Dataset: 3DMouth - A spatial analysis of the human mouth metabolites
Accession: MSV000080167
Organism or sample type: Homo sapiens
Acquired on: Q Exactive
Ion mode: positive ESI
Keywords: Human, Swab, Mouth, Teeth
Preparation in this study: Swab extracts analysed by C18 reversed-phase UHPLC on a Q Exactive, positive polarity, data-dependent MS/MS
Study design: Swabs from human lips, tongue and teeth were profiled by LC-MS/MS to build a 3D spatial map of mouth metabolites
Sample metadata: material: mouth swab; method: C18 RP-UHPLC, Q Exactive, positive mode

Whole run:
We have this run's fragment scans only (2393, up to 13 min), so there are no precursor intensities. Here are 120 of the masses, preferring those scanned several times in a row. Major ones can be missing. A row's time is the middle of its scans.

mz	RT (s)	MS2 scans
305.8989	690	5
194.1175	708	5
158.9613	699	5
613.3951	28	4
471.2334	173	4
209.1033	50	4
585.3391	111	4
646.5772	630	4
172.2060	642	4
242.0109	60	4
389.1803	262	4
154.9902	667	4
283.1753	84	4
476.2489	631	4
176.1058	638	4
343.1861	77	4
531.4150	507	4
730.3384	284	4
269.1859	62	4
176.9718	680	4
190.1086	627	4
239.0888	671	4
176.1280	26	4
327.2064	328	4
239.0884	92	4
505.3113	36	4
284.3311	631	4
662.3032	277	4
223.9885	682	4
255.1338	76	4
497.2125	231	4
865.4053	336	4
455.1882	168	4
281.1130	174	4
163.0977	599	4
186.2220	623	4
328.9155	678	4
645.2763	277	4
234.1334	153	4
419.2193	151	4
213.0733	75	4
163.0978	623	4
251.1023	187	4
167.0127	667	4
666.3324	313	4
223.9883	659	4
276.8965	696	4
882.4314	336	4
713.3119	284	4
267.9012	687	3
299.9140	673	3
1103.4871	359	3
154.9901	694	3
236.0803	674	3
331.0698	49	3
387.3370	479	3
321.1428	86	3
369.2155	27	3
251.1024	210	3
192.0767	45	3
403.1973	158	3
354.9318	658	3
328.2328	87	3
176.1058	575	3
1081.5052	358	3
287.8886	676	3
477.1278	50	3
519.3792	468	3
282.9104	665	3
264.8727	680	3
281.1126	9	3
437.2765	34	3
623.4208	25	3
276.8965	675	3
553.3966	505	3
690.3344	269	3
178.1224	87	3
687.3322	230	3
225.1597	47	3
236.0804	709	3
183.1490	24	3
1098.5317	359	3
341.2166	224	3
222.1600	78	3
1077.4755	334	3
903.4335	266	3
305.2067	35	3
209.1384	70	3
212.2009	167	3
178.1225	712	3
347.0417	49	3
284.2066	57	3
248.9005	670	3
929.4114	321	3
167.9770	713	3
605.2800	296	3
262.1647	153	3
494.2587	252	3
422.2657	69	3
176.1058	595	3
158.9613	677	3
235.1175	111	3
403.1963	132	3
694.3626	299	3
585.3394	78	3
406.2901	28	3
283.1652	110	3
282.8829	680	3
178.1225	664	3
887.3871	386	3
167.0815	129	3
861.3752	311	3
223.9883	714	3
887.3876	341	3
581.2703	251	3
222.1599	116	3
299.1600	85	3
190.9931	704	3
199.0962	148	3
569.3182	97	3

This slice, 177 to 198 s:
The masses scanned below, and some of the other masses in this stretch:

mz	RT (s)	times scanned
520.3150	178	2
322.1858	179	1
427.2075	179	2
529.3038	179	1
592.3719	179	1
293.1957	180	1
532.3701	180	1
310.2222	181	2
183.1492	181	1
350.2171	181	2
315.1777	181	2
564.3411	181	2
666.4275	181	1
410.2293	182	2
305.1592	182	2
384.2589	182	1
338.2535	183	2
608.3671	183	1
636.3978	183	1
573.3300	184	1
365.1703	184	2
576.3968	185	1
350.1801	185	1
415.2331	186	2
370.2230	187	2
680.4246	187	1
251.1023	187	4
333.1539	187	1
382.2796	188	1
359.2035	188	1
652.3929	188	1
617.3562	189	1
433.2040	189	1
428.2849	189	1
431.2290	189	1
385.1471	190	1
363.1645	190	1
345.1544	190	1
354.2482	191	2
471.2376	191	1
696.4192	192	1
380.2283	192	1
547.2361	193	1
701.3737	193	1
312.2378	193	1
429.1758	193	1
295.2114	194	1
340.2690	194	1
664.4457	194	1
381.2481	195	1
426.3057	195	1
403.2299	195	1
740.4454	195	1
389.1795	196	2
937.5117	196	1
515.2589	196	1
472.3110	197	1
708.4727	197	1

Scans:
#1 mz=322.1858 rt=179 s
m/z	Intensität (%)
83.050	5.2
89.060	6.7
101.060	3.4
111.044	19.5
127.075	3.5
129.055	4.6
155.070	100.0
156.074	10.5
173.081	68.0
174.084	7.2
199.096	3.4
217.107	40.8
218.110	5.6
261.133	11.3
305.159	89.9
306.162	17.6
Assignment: [M+NH4]+ of C14H24O7; best candidate, uncertain: 1,4,7,10,13-pentaoxacyclononadecane-14,19-dione, O=C1CCCCC(=O)OCCOCCOCCOCCO1.
Assigned peaks:
- 305.159 C14H25O7+ (NH3 lost)
- 261.133 C12H21O6+ (C2H7NO lost)
- 217.107 C10H17O5+
- 173.081 C8H13O4+
- 129.055 C6H9O3+
- 111.044 C6H7O2+
- 89.060 C4H9O2+
- 83.050 C5H7O+
Structure candidates for C14H24O7 [M+NH4]+, most likely first:
- 1,4,7,10,13-pentaoxacyclononadecane-14,19-dione, O=C1CCCCC(=O)OCCOCCOCCOCCO1 52%
- none of these 48%

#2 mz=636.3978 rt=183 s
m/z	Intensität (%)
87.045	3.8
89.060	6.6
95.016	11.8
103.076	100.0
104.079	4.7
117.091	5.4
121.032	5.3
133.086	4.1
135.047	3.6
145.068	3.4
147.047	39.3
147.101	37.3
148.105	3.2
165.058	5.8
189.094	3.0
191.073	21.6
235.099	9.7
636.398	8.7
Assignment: Tentative composition C28H62NO12S+.
Assigned peaks:
- 636.398 C28H62NO12S+ precursor
- 191.073 C8H15O3S+
- 165.058 C6H13O3S+
- 147.101 C7H15O3+
- 147.047 C6H11O2S+
- 133.086 C6H13O3+
- 121.032 C4H9O2S+
- 117.091 C6H13O2+
- 103.076 C5H11O2+
- 95.016 C2H7O2S+
- 89.060 C4H9O2+

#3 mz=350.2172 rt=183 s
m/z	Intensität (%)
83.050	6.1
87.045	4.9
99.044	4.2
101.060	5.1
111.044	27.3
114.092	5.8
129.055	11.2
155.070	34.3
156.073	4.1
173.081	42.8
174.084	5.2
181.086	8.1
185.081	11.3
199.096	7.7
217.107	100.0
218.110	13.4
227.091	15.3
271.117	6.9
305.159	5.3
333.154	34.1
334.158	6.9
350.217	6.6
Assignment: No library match. Formula candidates: C16H32NO7+ 0.18.

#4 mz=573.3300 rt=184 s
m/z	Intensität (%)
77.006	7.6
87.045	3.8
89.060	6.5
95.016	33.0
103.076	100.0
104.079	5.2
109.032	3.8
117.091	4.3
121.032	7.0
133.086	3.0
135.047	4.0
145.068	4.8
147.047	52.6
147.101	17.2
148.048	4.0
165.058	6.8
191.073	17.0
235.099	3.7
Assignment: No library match. Formula candidates: C26H53O11S+ 0.17. By mass alone: 89.060 C4H9O2+.

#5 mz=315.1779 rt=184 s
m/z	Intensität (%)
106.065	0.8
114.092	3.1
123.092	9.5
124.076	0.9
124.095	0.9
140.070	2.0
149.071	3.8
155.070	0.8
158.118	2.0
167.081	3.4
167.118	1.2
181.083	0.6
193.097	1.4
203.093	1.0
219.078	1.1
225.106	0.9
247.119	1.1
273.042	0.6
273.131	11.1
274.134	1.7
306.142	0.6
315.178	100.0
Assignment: The ion is C14H28NaO6+. This ion alone may not settle the call.

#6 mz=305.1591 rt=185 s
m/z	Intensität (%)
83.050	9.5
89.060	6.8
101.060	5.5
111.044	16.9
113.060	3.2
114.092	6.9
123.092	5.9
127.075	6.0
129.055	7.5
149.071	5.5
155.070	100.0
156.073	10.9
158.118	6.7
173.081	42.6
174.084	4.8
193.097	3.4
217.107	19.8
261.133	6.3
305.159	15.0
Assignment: Elutes with scan 1, and the two masses fit one molecule, C14H24O7, as [M+NH4]+ there and [M+H]+ here. The ion is then C14H25O7+.
Assigned peaks:
- 305.159 C14H25O7+ precursor
- 261.133 C12H21O6+ (C2H4O lost)
- 217.107 C10H17O5+ (C4H8O2 lost)
- 173.081 C8H13O4+
- 129.055 C6H9O3+
- 127.075 C7H11O2+
- 111.044 C6H7O2+
- 101.060 C5H9O2+
- 89.060 C4H9O2+
- 83.050 C5H7O+
Structure candidates, most likely first:
- 1,4,7,10,13-pentaoxacyclononadecane-14,19-dione, O=C1CCCCC(=O)OCCOCCOCCOCCO1 as [M+H]+ 37%
- bis[2-(2-hydroxyethoxy)ethyl] hexanedioate, O=C(CCCCC(=O)OCCOCCO)OCCOCCO as [M+H-H2O]+ 8%
- none of these 55%

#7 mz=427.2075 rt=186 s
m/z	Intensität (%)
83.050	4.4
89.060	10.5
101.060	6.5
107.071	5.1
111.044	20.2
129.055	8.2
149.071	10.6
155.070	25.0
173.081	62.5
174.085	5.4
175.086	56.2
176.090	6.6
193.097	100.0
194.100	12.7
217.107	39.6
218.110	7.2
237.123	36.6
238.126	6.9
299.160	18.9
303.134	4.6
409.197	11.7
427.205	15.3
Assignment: Ion C20H31N2O8+, likely [M+H]+ of C20H30N2O8; structure open.
Assigned peaks:
- 427.205 C20H31N2O8+ precursor
- 409.197 C20H29N2O7+ (H2O lost)
- 299.160 C14H23N2O5+
- 237.123 C12H17N2O3+
- 217.107 C10H17O5+
- 193.097 C10H13N2O2+
- 175.086 C10H11N2O+
- 173.081 C8H13O4+
- 149.071 C8H9N2O+
- 129.055 C6H9O3+
- 111.044 C6H7O2+
- 107.071 C4H11O3+
- 101.060 C5H9O2+
- 89.060 C4H9O2+
- 83.050 C5H7O+

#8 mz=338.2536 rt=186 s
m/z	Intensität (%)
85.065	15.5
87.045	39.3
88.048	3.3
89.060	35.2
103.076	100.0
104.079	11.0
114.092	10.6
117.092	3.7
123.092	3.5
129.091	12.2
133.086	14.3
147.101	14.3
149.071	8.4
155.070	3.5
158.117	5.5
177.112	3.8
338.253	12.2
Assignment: Tentative composition C16H36NO6+.
Assigned peaks:
- 338.253 C16H36NO6+ precursor
- 158.117 C8H16NO2+
- 147.101 C7H15O3+
- 133.086 C6H13O3+
- 129.091 C7H13O2+
- 103.076 C5H11O2+
- 89.060 C4H9O2+
- 87.045 C4H7O2+
- 85.065 C5H9O+
Structure candidates for C16H32O6 [M+NH4]+, most likely first:
- C=CCOCCOCCOCCOCCOCCOC(C)C 13%
- C=CCOCCOCCOCCOCCOCCOCCC (in silico) 9%
- none of these 78%

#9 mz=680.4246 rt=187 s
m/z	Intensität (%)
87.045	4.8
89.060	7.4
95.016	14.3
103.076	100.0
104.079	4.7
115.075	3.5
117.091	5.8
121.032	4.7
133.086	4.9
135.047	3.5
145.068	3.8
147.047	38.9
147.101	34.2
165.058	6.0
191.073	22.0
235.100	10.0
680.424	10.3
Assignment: Tentative composition C30H66NO13S+.
Assigned peaks:
- 680.424 C30H66NO13S+ precursor
- 191.073 C8H15O3S+
- 165.058 C6H13O3S+
- 147.101 C7H15O3+
- 147.047 C6H11O2S+
- 133.086 C6H13O3+
- 121.032 C4H9O2S+
- 117.091 C6H13O2+
- 103.076 C5H11O2+
- 95.016 C2H7O2S+
- 89.060 C4H9O2+
- 87.045 C4H7O2+

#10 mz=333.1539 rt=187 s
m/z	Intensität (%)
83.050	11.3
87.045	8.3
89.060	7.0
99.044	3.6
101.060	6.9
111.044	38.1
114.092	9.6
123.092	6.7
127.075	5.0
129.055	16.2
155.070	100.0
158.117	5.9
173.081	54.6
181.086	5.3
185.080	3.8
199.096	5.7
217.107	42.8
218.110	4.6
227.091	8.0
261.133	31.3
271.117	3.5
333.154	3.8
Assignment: Ion C15H25O8+, likely [M+H]+ of C15H24O8; structure open.
Assigned peaks:
- 333.154 C15H25O8+ precursor
- 261.133 C12H21O6+ (C3H4O2 lost)
- 227.091 C11H15O5+
- 217.107 C10H17O5+
- 199.096 C10H15O4+
- 181.086 C10H13O3+
- 173.081 C8H13O4+
- 129.055 C6H9O3+
- 127.075 C7H11O2+
- 111.044 C6H7O2+
- 101.060 C5H9O2+
- 89.060 C4H9O2+
- 87.045 C4H7O2+
- 83.050 C5H7O+

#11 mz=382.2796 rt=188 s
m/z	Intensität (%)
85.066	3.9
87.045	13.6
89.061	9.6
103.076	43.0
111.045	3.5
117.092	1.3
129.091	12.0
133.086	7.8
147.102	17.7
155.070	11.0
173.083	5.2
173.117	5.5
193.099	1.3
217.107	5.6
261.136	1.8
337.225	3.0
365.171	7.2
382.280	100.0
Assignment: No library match. Formula candidates: C18H40NO7+ 0.58. Under C18H40NO7+: assigned product ions: 337.225 C16H33O7+, 173.117 C9H17O3+, 173.083 C8H13O4+, 147.102 C7H15O3+, 133.086 C6H13O3+, 129.091 C7H13O2+, 111.045 C6H7O2+, 103.076 C5H11O2+, 89.061 C4H9O2+, 87.045 C4H7O2+, 85.066 C5H9O+.

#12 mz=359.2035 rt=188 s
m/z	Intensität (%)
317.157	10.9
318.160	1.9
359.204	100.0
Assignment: Ion C16H32NaO7+, likely [M+Na]+ of C16H32O7; structure open. A better scan would help confirm this.
Assigned peaks:
- 359.204 C16H32NaO7+ precursor
- 317.157 C13H26NaO7+ (C3H6 lost)
Structure candidates for C16H32O7 [M+Na]+, most likely first:
- C=CCOCCOCCOCCOCCOCCOCCOC 20%
- none of these 80%

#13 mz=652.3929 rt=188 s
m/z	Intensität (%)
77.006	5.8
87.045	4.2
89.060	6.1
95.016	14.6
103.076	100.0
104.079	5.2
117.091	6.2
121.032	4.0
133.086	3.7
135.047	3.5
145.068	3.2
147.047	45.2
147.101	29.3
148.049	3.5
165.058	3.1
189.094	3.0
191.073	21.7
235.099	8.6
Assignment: Tentative composition C28H62NO13S+.
Assigned peaks:
- 191.073 C8H15O3S+
- 147.101 C7H15O3+
- 147.047 C6H11O2S+
- 121.032 C4H9O2S+
- 117.091 C6H13O2+
- 103.076 C5H11O2+
- 95.016 C2H7O2S+
- 89.060 C4H9O2+
- 87.045 C4H7O2+
- 77.006 C2H5OS+

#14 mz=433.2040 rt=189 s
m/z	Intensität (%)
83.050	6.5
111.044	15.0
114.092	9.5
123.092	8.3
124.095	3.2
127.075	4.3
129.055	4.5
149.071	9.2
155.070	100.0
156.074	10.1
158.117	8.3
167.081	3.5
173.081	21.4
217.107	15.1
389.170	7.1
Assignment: [M+H]+ of C20H32O10; best candidate, uncertain: 1,4,7,14,17,20-hexaoxacyclohexacosane-8,13,21,26-tetrone, O=C1CCCCC(=O)OCCOCCOC(=O)CCCCC(=O)OCCOCCO1.
Assigned peaks:
- 217.107 C10H17O5+
- 173.081 C8H13O4+
- 129.055 C6H9O3+
- 127.075 C7H11O2+
- 111.044 C6H7O2+
- 83.050 C5H7O+
Structure candidates for C20H32O10 [M+H]+, most likely first:
- 1,4,7,14,17,20-hexaoxacyclohexacosane-8,13,21,26-tetrone, O=C1CCCCC(=O)OCCOCCOC(=O)CCCCC(=O)OCCOCCO1 64%
- none of these 36%

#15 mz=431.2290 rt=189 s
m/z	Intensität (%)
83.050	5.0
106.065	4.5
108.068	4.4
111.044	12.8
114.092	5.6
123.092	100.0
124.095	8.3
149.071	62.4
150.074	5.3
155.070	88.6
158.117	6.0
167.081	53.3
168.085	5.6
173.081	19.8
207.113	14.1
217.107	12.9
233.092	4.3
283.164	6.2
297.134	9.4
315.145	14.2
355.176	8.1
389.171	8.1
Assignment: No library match. Formula candidates: C22H31N4O5+ 0.13.

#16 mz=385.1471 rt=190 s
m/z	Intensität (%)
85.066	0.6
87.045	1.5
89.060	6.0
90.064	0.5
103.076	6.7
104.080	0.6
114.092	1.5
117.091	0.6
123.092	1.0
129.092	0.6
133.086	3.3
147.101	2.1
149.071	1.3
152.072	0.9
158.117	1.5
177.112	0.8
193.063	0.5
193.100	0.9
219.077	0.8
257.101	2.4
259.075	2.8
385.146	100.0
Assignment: Ion C16H26NaO9+, likely [M+Na]+ of C16H26O9; structure open. This ion alone may not settle the call.
Assigned peaks:
- 385.146 C16H26NaO9+ precursor
- 177.112 C8H17O4+
- 147.101 C7H15O3+
- 133.086 C6H13O3+
- 129.092 C7H13O2+
- 117.091 C6H13O2+
- 103.076 C5H11O2+
- 89.060 C4H9O2+
- 87.045 C4H7O2+
- 85.066 C5H9O+

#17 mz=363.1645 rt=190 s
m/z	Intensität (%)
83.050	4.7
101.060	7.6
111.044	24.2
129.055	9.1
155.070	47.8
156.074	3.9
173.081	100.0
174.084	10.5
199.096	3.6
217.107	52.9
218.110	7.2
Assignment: Elutes with scan 16, and together they fit one molecule, C16H26O9, as [M+Na]+ there and [M+H]+ here. [M+H]+ of C16H26O9; best candidate, uncertain: O=C(O)CCCCC(=O)OCCOCCOC(=O)CCCCC(=O)O.
Assigned peaks:
- 217.107 C10H17O5+
- 173.081 C8H13O4+
- 129.055 C6H9O3+
- 111.044 C6H7O2+
- 101.060 C5H9O2+
- 83.050 C5H7O+
Structure candidates for C16H26O9 [M+H]+, most likely first:
- O=C(O)CCCCC(=O)OCCOCCOC(=O)CCCCC(=O)O 57%
- none of these 43%

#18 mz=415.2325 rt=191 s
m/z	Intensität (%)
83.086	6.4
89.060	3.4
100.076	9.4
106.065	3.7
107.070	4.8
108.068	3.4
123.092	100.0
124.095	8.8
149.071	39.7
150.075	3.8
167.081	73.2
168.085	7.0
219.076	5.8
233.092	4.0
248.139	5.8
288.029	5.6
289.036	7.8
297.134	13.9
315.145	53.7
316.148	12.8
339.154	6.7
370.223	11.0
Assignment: Tentative composition C22H31N4O4+.
Assigned peaks:
- 315.145 C16H19N4O3+
- 297.134 C16H17N4O2+
- 248.139 C13H18N3O2+
- 233.092 C12H13N2O3+
- 219.076 C11H11N2O3+
- 167.081 C8H11N2O2+
- 149.071 C8H9N2O+
- 123.092 C7H11N2+
- 107.070 C4H11O3+
- 100.076 C5H10NO+
- 83.086 C6H11+

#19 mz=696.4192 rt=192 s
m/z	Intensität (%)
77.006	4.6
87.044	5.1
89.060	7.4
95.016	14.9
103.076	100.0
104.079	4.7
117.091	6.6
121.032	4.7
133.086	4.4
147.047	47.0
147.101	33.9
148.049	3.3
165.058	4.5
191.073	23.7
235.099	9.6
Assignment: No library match. No formula scored well. By mass alone: 89.060 C4H9O2+, 87.044 C4H7O2+.

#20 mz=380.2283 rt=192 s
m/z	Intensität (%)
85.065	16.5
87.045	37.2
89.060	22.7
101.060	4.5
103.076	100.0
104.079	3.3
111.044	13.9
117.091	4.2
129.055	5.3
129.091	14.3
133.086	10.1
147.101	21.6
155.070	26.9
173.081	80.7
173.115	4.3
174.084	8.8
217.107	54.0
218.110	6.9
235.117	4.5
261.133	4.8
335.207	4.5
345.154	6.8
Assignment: Tentative composition C17H34NO8+. A better scan would help confirm this.
Assigned peaks:
- 335.207 C16H31O7+ (CH3NO lost)
- 261.133 C12H21O6+
- 235.117 C10H19O6+
- 217.107 C10H17O5+
- 173.081 C8H13O4+
- 147.101 C7H15O3+
- 133.086 C6H13O3+
- 129.091 C7H13O2+
- 129.055 C6H9O3+
- 117.091 C6H13O2+
- 111.044 C6H7O2+
- 103.076 C5H11O2+
- 101.060 C5H9O2+
- 89.060 C4H9O2+
- 87.045 C4H7O2+
- 85.065 C5H9O+

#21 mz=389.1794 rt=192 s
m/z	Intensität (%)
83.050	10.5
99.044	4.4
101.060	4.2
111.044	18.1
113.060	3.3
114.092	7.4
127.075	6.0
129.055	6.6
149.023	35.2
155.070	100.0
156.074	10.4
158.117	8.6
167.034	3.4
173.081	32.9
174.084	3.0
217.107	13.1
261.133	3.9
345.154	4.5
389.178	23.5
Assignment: [M+H]+ of C18H28O9; best candidate, uncertain: 1,4,7,14,17-pentaoxacyclotricosane-8,13,18,23-tetrone, O=C1CCCCC(=O)OCCOC(=O)CCCCC(=O)OCCOCCO1.
Assigned peaks:
- 389.178 C18H29O9+ precursor
- 345.154 C16H25O8+ (C2H4O lost)
- 217.107 C10H17O5+
- 173.081 C8H13O4+
- 149.023 C8H5O3+
- 129.055 C6H9O3+
- 127.075 C7H11O2+
- 111.044 C6H7O2+
- 101.060 C5H9O2+
- 99.044 C5H7O2+
- 83.050 C5H7O+
Structure candidates for C18H28O9 [M+H]+, most likely first:
- 1,4,7,14,17-pentaoxacyclotricosane-8,13,18,23-tetrone, O=C1CCCCC(=O)OCCOC(=O)CCCCC(=O)OCCOCCO1 65%
- none of these 35%

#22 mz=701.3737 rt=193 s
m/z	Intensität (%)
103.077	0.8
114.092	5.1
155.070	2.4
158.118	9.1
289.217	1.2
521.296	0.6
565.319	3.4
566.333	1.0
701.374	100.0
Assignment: Tentative composition C30H62KO15+. This ion alone may not settle the call.

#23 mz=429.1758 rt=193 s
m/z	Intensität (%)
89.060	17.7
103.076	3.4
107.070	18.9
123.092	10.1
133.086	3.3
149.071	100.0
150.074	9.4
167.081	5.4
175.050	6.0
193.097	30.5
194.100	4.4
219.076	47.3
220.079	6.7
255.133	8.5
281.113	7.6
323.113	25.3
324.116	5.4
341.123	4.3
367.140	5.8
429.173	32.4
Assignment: Tentative composition C21H25N4O6+.
Assigned peaks:
- 429.173 C21H25N4O6+ precursor
- 367.140 C19H19N4O4+ (C2H6O2 lost)
- 341.123 C17H17N4O4+ (C4H8O2 lost)
- 323.113 C17H15N4O3+
- 281.113 C13H17N2O5+
- 219.076 C11H11N2O3+
- 193.097 C10H13N2O2+
- 175.050 C9H7N2O2+
- 167.081 C8H11N2O2+
- 149.071 C8H9N2O+
- 123.092 C7H11N2+
- 107.070 C4H11O3+
Structure candidates for C21H24N4O6 [M+H]+, most likely first:
- Cc1ccc(NC(=O)Nc2ccc(C)c(NC(=O)OCCOCCO)c2)cc1N=C=O (in silico) 14%
- none of these 86%

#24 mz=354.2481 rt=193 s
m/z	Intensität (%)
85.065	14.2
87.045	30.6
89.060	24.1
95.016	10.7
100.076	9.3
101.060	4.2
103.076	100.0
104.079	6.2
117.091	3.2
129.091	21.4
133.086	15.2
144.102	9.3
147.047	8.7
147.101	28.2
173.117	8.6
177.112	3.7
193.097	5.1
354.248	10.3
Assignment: Elutes with scan 12, and together they fit one molecule, C16H32O7, as [M+Na]+ there and [M+NH4]+ here. That would make the ion C16H36NO7+.
Assigned peaks:
- 354.248 C16H36NO7+ precursor
- 173.117 C9H17O3+
- 147.101 C7H15O3+
- 133.086 C6H13O3+
- 129.091 C7H13O2+
- 103.076 C5H11O2+
- 101.060 C5H9O2+
- 89.060 C4H9O2+
- 87.045 C4H7O2+
- 85.065 C5H9O+

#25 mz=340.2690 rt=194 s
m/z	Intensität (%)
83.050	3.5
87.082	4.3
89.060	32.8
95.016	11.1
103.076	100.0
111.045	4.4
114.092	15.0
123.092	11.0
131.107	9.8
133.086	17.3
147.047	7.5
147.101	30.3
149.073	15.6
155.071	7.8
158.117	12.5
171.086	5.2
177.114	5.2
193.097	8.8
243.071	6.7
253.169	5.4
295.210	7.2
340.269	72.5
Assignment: Ion C16H38NO6+, likely [M+NH4]+ of C16H34O6; structure open.
Assigned peaks:
- 340.269 C16H38NO6+ precursor
- 295.210 C14H31O6+ (C2H7N lost)
- 177.114 C8H17O4+
- 158.117 C8H16NO2+
- 147.101 C7H15O3+
- 133.086 C6H13O3+
- 131.107 C7H15O2+
- 111.045 C6H7O2+
- 103.076 C5H11O2+
- 89.060 C4H9O2+
- 87.082 C5H11O+
Structure candidates for C16H34O6 [M+NH4]+, most likely first:
- CCCCCOCCOCCOCCOCCOCCOC 14%
- CC(C)OCCOCCOCCOCCOCCOC(C)C 5%
- CCC(C)COCCOCCOCCOCCOCCOC 4%
- none of these 77%

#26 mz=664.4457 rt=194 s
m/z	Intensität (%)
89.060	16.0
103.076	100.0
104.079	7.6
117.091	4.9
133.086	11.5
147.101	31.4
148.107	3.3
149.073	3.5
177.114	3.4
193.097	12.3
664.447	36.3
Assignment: Ion C30H66NO14+, likely [M+NH4]+ of C30H62O14; structure open. A better scan would help confirm this.
Assigned peaks:
- 664.447 C30H66NO14+ precursor
- 147.101 C7H15O3+
- 133.086 C6H13O3+
- 117.091 C6H13O2+
- 103.076 C5H11O2+
- 89.060 C4H9O2+

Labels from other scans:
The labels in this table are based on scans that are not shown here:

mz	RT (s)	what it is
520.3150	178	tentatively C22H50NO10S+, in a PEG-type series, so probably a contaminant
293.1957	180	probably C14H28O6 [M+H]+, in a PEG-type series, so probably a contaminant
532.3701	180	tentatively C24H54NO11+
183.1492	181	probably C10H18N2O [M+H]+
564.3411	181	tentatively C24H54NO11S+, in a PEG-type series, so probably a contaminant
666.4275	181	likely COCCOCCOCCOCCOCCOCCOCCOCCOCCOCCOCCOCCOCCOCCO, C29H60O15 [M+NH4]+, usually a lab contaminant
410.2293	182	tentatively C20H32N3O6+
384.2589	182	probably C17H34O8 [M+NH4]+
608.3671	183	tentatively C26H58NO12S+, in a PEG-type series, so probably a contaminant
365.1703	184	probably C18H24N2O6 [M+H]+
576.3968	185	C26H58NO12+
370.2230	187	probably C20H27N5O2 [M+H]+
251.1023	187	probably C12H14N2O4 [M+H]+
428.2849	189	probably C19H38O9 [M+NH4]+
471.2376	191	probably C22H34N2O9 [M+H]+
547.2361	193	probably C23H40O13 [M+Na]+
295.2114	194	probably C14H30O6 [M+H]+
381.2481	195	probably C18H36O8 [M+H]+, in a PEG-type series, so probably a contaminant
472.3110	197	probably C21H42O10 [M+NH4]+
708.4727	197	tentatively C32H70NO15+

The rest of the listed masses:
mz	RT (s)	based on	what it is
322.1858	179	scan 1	tentatively 1,4,7,10,13-pentaoxacyclononadecane-14,19-dione, C14H24O7 [M+NH4]+, usually a lab contaminant
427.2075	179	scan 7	probably C20H30N2O8 [M+H]+
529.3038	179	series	likely an ethoxylated polymer, one of a series 44.026 Da apart in neutral mass
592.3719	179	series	likely an ethoxylated polymer, one of a series 44.026 Da apart in neutral mass
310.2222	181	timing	probably [M+NH4]+ of the molecule that gives 293.1957 (C14H28O6), in a PEG-type series, so probably a contaminant
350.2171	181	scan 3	no label
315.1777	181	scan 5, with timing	probably [M+Na]+ of the molecule that gives 293.1957 (C14H28O6), in a PEG-type series, so probably a contaminant
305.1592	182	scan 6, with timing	probably [M+H]+ of the molecule that gives 322.1858 (C14H24O7), usually a lab contaminant
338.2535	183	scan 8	tentatively C16H36NO6+, in a PEG-type series, so probably a contaminant
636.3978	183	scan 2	tentatively C28H62NO12S+, in a PEG-type series, so probably a contaminant
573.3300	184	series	likely an ethoxylated polymer, one of a series 44.026 Da apart in neutral mass
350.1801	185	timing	probably [M+NH4]+ of the molecule that gives 333.1539 (C15H24O8)
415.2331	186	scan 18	tentatively C22H31N4O4+
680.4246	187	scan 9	tentatively C30H66NO13S+, in a PEG-type series, so probably a contaminant
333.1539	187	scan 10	probably C15H24O8 [M+H]+
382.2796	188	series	likely an ethoxylated polymer, one of a series 44.026 Da apart in neutral mass
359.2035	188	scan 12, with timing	probably [M+Na]+ of the molecule that gives 354.2482 (C16H32O7), in a PEG-type series, so probably a contaminant
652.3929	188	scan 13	tentatively C28H62NO13S+, in a PEG-type series, so probably a contaminant
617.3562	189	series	likely an ethoxylated polymer, one of a series 44.026 Da apart in neutral mass
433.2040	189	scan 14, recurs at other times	tentatively 1,4,7,14,17,20-hexaoxacyclohexacosane-8,13,21,26-tetrone, C20H32O10 [M+H]+, usually a lab contaminant (perhaps background, or a peak's tail)
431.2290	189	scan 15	no label
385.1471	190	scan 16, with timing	probably [M+Na]+ of the molecule that gives 363.1645 (tentatively O=C(O)CCCCC(=O)OCCOCCOC(=O)CCCCC(=O)O), usually a lab contaminant
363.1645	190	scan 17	tentatively O=C(O)CCCCC(=O)OCCOCCOC(=O)CCCCC(=O)O, C16H26O9 [M+H]+, usually a lab contaminant
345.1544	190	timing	probably [M+H-H2O]+ of the molecule that gives 363.1645 (tentatively O=C(O)CCCCC(=O)OCCOCCOC(=O)CCCCC(=O)O), usually a lab contaminant
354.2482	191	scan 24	probably C16H32O7 [M+NH4]+, in a PEG-type series, so probably a contaminant
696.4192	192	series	likely an ethoxylated polymer, one of a series 44.026 Da apart in neutral mass
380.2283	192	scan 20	tentatively C17H34NO8+
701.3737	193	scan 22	tentatively C30H62KO15+
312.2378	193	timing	probably [M+NH4]+ of the molecule that gives 295.2114 (C14H30O6)
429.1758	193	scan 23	tentatively C21H25N4O6+
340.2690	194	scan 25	probably C16H34O6 [M+NH4]+
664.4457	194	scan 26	probably C30H62O14 [M+NH4]+
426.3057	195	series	likely an ethoxylated polymer, one of a series 44.026 Da apart in neutral mass
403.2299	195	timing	probably [M+Na]+ of the molecule that gives 381.2481 (C18H36O8), in a PEG-type series, so probably a contaminant
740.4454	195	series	likely an ethoxylated polymer, one of a series 44.026 Da apart in neutral mass
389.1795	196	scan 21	tentatively 1,4,7,14,17-pentaoxacyclotricosane-8,13,18,23-tetrone, C18H28O9 [M+H]+, usually a lab contaminant
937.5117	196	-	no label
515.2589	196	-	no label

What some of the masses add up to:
- At 179 s, 2 masses probably come from one molecule, tentatively 1,4,7,10,13-pentaoxacyclononadecane-14,19-dione (C14H24O7), usually a lab contaminant: 322.1858 [M+NH4]+ and 305.1592 [M+H]+.
- At 180 s, 3 masses probably come from one molecule, C14H28O6, in a PEG-type series, so probably a contaminant: 293.1957 [M+H]+, 315.1777 [M+Na]+ and 310.2222 [M+NH4]+.
- At 187 s, 2 masses probably come from one molecule, C15H24O8: 333.1539 [M+H]+ and 350.1801 [M+NH4]+.
- At 190 s, 3 masses probably come from one molecule, tentatively O=C(O)CCCCC(=O)OCCOCCOC(=O)CCCCC(=O)O (C16H26O9), usually a lab contaminant: 363.1645 [M+H]+, 385.1471 [M+Na]+ and 345.1544 [M+H-H2O]+.
- At 191 s, 2 masses probably come from one molecule, C16H32O7, in a PEG-type series, so probably a contaminant: 354.2482 [M+NH4]+ and 359.2035 [M+Na]+.
- At 194 s, 2 masses probably come from one molecule, C14H30O6: 295.2114 [M+H]+ and 312.2378 [M+NH4]+.
- At 195 s, 2 masses probably come from one molecule, C18H36O8, in a PEG-type series, so probably a contaminant: 381.2481 [M+H]+ and 403.2299 [M+Na]+.